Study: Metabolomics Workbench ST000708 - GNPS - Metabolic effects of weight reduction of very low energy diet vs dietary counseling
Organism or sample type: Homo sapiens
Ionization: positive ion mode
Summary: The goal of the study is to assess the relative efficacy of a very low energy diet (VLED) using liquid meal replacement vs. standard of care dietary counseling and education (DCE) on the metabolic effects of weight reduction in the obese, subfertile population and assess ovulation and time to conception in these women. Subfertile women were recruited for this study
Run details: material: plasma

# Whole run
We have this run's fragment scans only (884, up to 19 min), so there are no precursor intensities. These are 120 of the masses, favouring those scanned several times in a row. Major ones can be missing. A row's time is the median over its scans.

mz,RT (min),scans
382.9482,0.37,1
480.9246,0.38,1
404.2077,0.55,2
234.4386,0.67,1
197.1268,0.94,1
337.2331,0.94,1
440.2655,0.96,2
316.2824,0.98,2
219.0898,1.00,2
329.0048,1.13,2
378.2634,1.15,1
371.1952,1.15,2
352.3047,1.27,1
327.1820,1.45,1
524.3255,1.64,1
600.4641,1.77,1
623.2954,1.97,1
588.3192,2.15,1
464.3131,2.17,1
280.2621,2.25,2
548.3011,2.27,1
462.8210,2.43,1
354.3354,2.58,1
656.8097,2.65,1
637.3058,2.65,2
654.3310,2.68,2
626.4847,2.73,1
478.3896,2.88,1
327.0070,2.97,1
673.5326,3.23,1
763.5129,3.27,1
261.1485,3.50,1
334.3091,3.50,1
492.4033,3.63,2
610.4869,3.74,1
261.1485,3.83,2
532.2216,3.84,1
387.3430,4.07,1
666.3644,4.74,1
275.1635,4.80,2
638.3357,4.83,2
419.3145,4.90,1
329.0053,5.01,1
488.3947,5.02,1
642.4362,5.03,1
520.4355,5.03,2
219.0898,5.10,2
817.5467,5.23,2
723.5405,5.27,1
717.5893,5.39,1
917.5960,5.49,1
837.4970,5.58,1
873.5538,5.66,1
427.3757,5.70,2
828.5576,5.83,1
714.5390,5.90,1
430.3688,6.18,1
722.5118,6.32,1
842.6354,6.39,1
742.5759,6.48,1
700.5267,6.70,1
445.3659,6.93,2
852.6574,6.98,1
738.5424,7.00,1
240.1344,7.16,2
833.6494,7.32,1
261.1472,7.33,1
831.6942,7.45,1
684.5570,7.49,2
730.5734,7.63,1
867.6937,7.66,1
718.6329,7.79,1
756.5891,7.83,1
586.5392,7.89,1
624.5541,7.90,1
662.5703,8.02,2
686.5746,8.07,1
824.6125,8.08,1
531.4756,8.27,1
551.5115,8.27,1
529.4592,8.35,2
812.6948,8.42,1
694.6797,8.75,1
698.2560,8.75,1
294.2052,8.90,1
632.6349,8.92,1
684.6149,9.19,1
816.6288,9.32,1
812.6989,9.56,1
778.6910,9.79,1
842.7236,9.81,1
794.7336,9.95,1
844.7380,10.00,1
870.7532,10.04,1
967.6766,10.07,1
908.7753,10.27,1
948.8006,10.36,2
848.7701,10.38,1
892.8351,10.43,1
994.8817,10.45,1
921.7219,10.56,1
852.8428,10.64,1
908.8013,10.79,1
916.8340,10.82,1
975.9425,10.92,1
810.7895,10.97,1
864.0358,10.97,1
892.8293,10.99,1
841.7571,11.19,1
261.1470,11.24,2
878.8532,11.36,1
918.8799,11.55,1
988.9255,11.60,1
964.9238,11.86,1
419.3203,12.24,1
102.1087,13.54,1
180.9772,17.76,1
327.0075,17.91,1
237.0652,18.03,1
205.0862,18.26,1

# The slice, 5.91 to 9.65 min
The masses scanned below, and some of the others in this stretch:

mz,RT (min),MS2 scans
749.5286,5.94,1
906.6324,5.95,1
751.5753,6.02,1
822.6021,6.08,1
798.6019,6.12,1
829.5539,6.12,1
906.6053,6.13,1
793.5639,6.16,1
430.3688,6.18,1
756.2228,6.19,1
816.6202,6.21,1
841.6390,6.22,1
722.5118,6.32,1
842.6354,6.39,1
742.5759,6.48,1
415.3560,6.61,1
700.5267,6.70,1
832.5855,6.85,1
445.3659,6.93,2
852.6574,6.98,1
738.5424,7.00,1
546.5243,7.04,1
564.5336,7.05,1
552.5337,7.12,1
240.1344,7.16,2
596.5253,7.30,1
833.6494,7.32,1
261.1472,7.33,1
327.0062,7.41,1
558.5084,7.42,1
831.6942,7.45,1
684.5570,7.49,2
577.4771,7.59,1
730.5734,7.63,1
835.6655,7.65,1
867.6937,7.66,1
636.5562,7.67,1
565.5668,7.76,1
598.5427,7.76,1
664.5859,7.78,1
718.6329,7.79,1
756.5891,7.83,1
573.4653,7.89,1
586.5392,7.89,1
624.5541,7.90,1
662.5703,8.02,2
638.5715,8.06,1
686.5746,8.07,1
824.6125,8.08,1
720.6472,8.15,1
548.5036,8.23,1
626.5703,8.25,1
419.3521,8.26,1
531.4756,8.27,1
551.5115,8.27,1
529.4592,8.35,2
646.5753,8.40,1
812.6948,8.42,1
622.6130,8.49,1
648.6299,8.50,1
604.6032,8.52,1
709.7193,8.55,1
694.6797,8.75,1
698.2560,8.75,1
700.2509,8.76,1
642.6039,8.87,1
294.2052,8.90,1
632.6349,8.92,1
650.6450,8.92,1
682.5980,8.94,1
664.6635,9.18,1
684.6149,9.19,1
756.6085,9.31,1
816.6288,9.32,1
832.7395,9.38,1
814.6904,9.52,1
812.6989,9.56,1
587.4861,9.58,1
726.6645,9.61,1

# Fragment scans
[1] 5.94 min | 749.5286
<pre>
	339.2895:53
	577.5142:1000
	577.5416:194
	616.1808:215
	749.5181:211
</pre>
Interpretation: Best ion formula, uncertain: C40H78O10P+. This scan alone may not settle the call.

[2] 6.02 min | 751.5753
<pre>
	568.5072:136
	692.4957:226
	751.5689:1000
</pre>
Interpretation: Likely formula C41H81N2O6P ([M+Na]+, ion C41H81N2NaO6P+). Likely class: Sphingolipids.

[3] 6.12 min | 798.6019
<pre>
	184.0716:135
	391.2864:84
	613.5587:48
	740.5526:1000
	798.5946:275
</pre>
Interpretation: Best ion formula, uncertain: C45H85NO8P+.

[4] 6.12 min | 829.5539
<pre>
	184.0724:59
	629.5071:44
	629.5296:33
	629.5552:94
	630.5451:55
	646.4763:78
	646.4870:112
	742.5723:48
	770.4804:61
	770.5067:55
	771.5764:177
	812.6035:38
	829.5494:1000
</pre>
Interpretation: Mass differences fit C3H9N to 770.4804. Best ion formula, uncertain: C46H80NNaO8P+. The selected precursor is its M+1 isotope peak.

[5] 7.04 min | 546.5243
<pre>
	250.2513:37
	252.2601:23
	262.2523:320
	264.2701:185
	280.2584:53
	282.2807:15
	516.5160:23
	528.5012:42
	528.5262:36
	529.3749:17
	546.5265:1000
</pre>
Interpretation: Ion formula C36H68NO2+; adduct and structure open. This scan alone may not settle the call.

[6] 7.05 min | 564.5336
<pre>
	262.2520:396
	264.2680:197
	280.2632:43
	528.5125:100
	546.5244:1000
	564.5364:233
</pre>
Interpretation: Mass differences fit H2O to 546.5244. A weak lead: Cer 36:2;O2, C36H69NO3, [M+H]+.

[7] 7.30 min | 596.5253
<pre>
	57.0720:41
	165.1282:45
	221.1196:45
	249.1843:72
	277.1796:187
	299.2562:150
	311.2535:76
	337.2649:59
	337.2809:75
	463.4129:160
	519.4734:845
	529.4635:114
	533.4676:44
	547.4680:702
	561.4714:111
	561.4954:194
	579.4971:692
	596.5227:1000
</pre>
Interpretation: Mass differences fit NH3 to 579.4971. Ion formula C36H70NO5+; adduct and structure open. This scan alone may not settle the call.

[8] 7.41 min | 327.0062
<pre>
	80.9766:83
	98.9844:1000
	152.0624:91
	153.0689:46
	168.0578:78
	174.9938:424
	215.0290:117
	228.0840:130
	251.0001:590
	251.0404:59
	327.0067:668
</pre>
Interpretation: Ion formula C9H19Cl3O4P+; adduct and structure open. This scan alone may not settle the call.

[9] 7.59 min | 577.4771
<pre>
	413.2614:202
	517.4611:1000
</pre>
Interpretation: Best ion formula, uncertain: C34H66NaO5+.

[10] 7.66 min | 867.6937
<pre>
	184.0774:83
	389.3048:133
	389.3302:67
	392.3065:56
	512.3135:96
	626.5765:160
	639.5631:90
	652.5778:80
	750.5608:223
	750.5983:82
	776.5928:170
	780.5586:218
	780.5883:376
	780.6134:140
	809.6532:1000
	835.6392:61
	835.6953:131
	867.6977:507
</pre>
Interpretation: A weak lead: PC O-42:5, C50H92NO7P, [M+NH4]+. Another ion of the same compound would help confirm this.

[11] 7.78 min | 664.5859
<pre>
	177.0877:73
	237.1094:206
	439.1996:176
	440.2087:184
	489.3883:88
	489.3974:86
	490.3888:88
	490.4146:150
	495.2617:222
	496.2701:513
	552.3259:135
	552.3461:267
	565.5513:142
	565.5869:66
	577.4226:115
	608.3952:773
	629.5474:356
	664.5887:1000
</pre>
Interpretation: Mass differences fit H2O + NH3 to 629.5474. Best ion formula, uncertain: C41H78NO5+.

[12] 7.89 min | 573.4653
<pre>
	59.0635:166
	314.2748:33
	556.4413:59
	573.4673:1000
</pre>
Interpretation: Best ion formula, uncertain: C35H66KO3+. Another ion of the same compound would help confirm this.

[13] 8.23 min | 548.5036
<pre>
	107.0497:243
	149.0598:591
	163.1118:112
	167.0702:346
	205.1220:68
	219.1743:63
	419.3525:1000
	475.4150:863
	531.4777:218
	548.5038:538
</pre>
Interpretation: Ion formula C35H66NO3+; adduct and structure open. Likely class: Fatty Acyls.

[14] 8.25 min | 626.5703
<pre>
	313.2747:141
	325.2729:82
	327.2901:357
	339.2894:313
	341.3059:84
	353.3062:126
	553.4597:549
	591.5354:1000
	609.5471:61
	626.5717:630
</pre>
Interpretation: [M+NH4]+ of DG 35:1, C38H72O5 (rule-based lipid annotation).

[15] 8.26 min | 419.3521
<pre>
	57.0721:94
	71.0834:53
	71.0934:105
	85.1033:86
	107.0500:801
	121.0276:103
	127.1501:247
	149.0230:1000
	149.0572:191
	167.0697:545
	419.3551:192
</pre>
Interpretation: Ion formula C27H47O3+; adduct and structure open. Possibly formed in the source.

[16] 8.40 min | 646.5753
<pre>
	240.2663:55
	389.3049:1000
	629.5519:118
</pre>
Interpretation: Mass differences fit NH3 to 629.5519. Best ion formula, uncertain: C41H76NO4+.

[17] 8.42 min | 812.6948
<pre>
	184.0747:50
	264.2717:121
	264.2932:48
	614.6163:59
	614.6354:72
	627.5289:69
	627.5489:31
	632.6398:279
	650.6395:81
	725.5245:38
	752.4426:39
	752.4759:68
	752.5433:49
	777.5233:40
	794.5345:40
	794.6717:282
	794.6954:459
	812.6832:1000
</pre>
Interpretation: Ion formula C48H94NO8+; adduct and structure open.

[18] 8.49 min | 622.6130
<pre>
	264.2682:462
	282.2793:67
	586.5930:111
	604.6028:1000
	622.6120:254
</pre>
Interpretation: [M+H]+ of Cer 18:1;O2/22:0, C40H79NO3 (rule-based lipid annotation).

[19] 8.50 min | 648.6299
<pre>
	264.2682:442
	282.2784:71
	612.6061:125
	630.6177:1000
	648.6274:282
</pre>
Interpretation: Lipid: Cer 18:1;O2/24:1 (C42H81NO3, [M+H]+). Double-bond positions are not determined.

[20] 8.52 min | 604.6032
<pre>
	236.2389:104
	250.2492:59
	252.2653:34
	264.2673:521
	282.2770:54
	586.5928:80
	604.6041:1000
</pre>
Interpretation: Elutes with scan 18, and together they fit one molecule, C40H79NO3, as [M+H]+ there and [M+H-H2O]+ here. So this ion is probably C40H78NO2+.

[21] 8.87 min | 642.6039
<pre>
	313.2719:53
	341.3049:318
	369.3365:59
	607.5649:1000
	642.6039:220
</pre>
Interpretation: Fragments are those of a diacylglycerol. Mass fits DG 18:0_18:0, C39H76O5, as [M+NH4]+.

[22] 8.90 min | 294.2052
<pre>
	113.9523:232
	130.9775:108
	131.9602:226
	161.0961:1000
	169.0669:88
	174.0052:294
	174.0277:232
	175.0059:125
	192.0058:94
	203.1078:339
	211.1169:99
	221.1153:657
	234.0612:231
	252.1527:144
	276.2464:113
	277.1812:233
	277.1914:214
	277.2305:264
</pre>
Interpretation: Ion formula C17H28NO3+; adduct and structure open. Much of the strong signal is not assigned to this ion.

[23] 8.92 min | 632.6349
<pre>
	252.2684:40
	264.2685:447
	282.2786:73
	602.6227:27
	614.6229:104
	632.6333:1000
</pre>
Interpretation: Ion formula C42H82NO2+; adduct and structure open. Likely class: Sphingolipids.

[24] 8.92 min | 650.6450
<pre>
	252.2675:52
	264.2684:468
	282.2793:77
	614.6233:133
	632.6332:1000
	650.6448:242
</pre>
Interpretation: ceramide; Cer 18:1;O2/24:0; C42H83NO3; [M+H]+. Double-bond positions are not determined.

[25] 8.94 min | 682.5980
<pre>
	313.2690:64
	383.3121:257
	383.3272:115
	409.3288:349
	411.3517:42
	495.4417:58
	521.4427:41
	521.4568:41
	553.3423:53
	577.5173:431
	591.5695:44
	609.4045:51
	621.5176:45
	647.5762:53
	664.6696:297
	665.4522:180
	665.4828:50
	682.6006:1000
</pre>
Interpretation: Likely formula C41H76O6 ([M+NH4]+, ion C41H80NO6+).

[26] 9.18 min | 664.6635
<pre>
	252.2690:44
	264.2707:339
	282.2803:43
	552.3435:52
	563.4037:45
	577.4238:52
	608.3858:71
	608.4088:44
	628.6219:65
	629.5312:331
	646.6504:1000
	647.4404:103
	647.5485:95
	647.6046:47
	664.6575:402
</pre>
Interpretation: Cer 18:1;O2/25:0, C43H85NO3, [M+H]+; ceramide by its class-specific fragments.

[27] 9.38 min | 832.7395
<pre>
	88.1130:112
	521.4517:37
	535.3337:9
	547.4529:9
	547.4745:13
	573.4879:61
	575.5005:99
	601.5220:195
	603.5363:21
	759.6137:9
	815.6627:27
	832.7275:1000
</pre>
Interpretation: Ion formula C52H98NO6+; adduct and structure open. Likely class: Glycerolipids.

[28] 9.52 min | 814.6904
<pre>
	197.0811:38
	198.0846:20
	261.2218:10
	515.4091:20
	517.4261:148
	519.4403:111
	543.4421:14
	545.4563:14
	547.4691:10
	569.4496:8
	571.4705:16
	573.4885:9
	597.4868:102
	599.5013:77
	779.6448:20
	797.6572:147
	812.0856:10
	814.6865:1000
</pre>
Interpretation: Level 4: C51H92NO6+.

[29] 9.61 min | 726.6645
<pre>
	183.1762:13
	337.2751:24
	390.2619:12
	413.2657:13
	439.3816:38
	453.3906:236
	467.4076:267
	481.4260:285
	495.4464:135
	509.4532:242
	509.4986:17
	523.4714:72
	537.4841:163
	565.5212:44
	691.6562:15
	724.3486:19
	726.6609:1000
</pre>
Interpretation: Best ion formula, uncertain: C44H88NO6+. This scan alone may not settle the call.

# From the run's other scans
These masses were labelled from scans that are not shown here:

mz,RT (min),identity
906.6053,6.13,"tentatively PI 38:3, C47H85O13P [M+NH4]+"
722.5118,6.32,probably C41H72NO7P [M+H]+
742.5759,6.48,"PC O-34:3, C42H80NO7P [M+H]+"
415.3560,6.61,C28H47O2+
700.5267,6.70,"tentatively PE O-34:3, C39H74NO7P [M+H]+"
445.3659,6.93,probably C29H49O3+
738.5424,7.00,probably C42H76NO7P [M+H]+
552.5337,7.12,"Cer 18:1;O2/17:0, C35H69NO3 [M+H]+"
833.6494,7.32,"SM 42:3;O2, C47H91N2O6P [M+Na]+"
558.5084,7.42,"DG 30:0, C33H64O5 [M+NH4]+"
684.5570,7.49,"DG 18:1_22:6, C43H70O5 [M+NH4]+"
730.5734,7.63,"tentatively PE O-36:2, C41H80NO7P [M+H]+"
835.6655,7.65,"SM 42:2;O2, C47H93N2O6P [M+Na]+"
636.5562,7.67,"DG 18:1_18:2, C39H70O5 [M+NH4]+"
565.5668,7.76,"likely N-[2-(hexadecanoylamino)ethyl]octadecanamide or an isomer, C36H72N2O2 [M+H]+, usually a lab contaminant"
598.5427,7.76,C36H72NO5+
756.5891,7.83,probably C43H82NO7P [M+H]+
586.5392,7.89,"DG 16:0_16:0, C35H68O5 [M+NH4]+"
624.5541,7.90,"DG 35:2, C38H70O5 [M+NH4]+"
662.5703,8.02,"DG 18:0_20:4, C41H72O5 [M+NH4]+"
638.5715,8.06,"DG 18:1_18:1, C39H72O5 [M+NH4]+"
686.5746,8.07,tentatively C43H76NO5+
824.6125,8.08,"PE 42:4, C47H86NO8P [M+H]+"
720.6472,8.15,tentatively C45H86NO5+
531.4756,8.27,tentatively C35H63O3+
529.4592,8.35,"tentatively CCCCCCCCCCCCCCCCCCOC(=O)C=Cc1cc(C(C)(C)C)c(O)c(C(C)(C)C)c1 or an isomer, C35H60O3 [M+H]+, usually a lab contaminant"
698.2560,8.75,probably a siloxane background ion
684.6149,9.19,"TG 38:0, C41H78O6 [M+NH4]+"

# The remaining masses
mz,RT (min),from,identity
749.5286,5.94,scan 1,tentatively C40H78O10P+
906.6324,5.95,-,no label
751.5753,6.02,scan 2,probably C41H81N2O6P [M+Na]+
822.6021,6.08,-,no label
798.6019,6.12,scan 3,tentatively C45H85NO8P+
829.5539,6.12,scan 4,perhaps an isotope peak of C46H80NNaO8P+
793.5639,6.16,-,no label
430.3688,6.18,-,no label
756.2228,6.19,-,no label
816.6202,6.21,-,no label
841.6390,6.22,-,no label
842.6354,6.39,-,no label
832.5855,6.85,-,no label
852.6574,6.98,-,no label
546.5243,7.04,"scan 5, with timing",probably [M+H-H2O]+ of the molecule that gives 564.5336 (tentatively Cer 36:2;O2)
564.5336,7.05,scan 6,"tentatively Cer 36:2;O2, C36H69NO3 [M+H]+"
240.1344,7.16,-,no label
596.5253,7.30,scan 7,probably C36H70NO5+
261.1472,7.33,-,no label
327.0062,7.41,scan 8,probably C9H19Cl3O4P+
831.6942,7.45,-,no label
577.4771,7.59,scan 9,tentatively C34H66NaO5+
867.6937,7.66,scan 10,"tentatively PC O-42:5, C50H92NO7P [M+NH4]+"
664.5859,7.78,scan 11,tentatively C41H78NO5+
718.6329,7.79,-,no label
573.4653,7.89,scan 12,tentatively C35H66KO3+
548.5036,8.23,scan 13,C35H66NO3+
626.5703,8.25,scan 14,"DG 35:1, C38H72O5 [M+NH4]+"
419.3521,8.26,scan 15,probably C27H47O3+
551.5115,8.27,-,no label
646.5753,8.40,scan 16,tentatively C41H76NO4+
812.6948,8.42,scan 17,probably C48H94NO8+
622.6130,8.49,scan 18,"Cer 18:1;O2/22:0, C40H79NO3 [M+H]+"
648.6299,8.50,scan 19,"Cer 18:1;O2/24:1, C42H81NO3 [M+H]+"
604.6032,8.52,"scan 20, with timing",probably [M+H-H2O]+ of the molecule that gives 622.6130 (Cer 18:1;O2/22:0)
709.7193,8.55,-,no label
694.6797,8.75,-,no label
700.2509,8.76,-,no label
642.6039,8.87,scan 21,"DG 18:0_18:0, C39H76O5 [M+NH4]+"
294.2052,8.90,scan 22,probably C17H28NO3+ (the spectrum may be mixed)
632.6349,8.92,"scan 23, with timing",probably [M+H-H2O]+ of the molecule that gives 650.6450 (Cer 18:1;O2/24:0)
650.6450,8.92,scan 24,"Cer 18:1;O2/24:0, C42H83NO3 [M+H]+"
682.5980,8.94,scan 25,probably C41H76O6 [M+NH4]+
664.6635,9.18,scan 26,"Cer 18:1;O2/25:0, C43H85NO3 [M+H]+"
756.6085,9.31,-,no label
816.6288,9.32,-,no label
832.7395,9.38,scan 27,C52H98NO6+
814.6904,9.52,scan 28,C51H92NO6+
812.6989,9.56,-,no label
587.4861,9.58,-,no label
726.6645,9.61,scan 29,tentatively C44H88NO6+

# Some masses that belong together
- At 7.05 min, 2 masses probably come from one molecule, tentatively Cer 36:2;O2 (C36H69NO3): 564.5336 [M+H]+ and 546.5243 [M+H-H2O]+.
- At 8.49 min, 2 masses probably come from one molecule, Cer 18:1;O2/22:0 (C40H79NO3): 622.6130 [M+H]+ and 604.6032 [M+H-H2O]+.
- At 8.92 min, 2 masses probably come from one molecule, Cer 18:1;O2/24:0 (C42H83NO3): 650.6450 [M+H]+ and 632.6349 [M+H-H2O]+.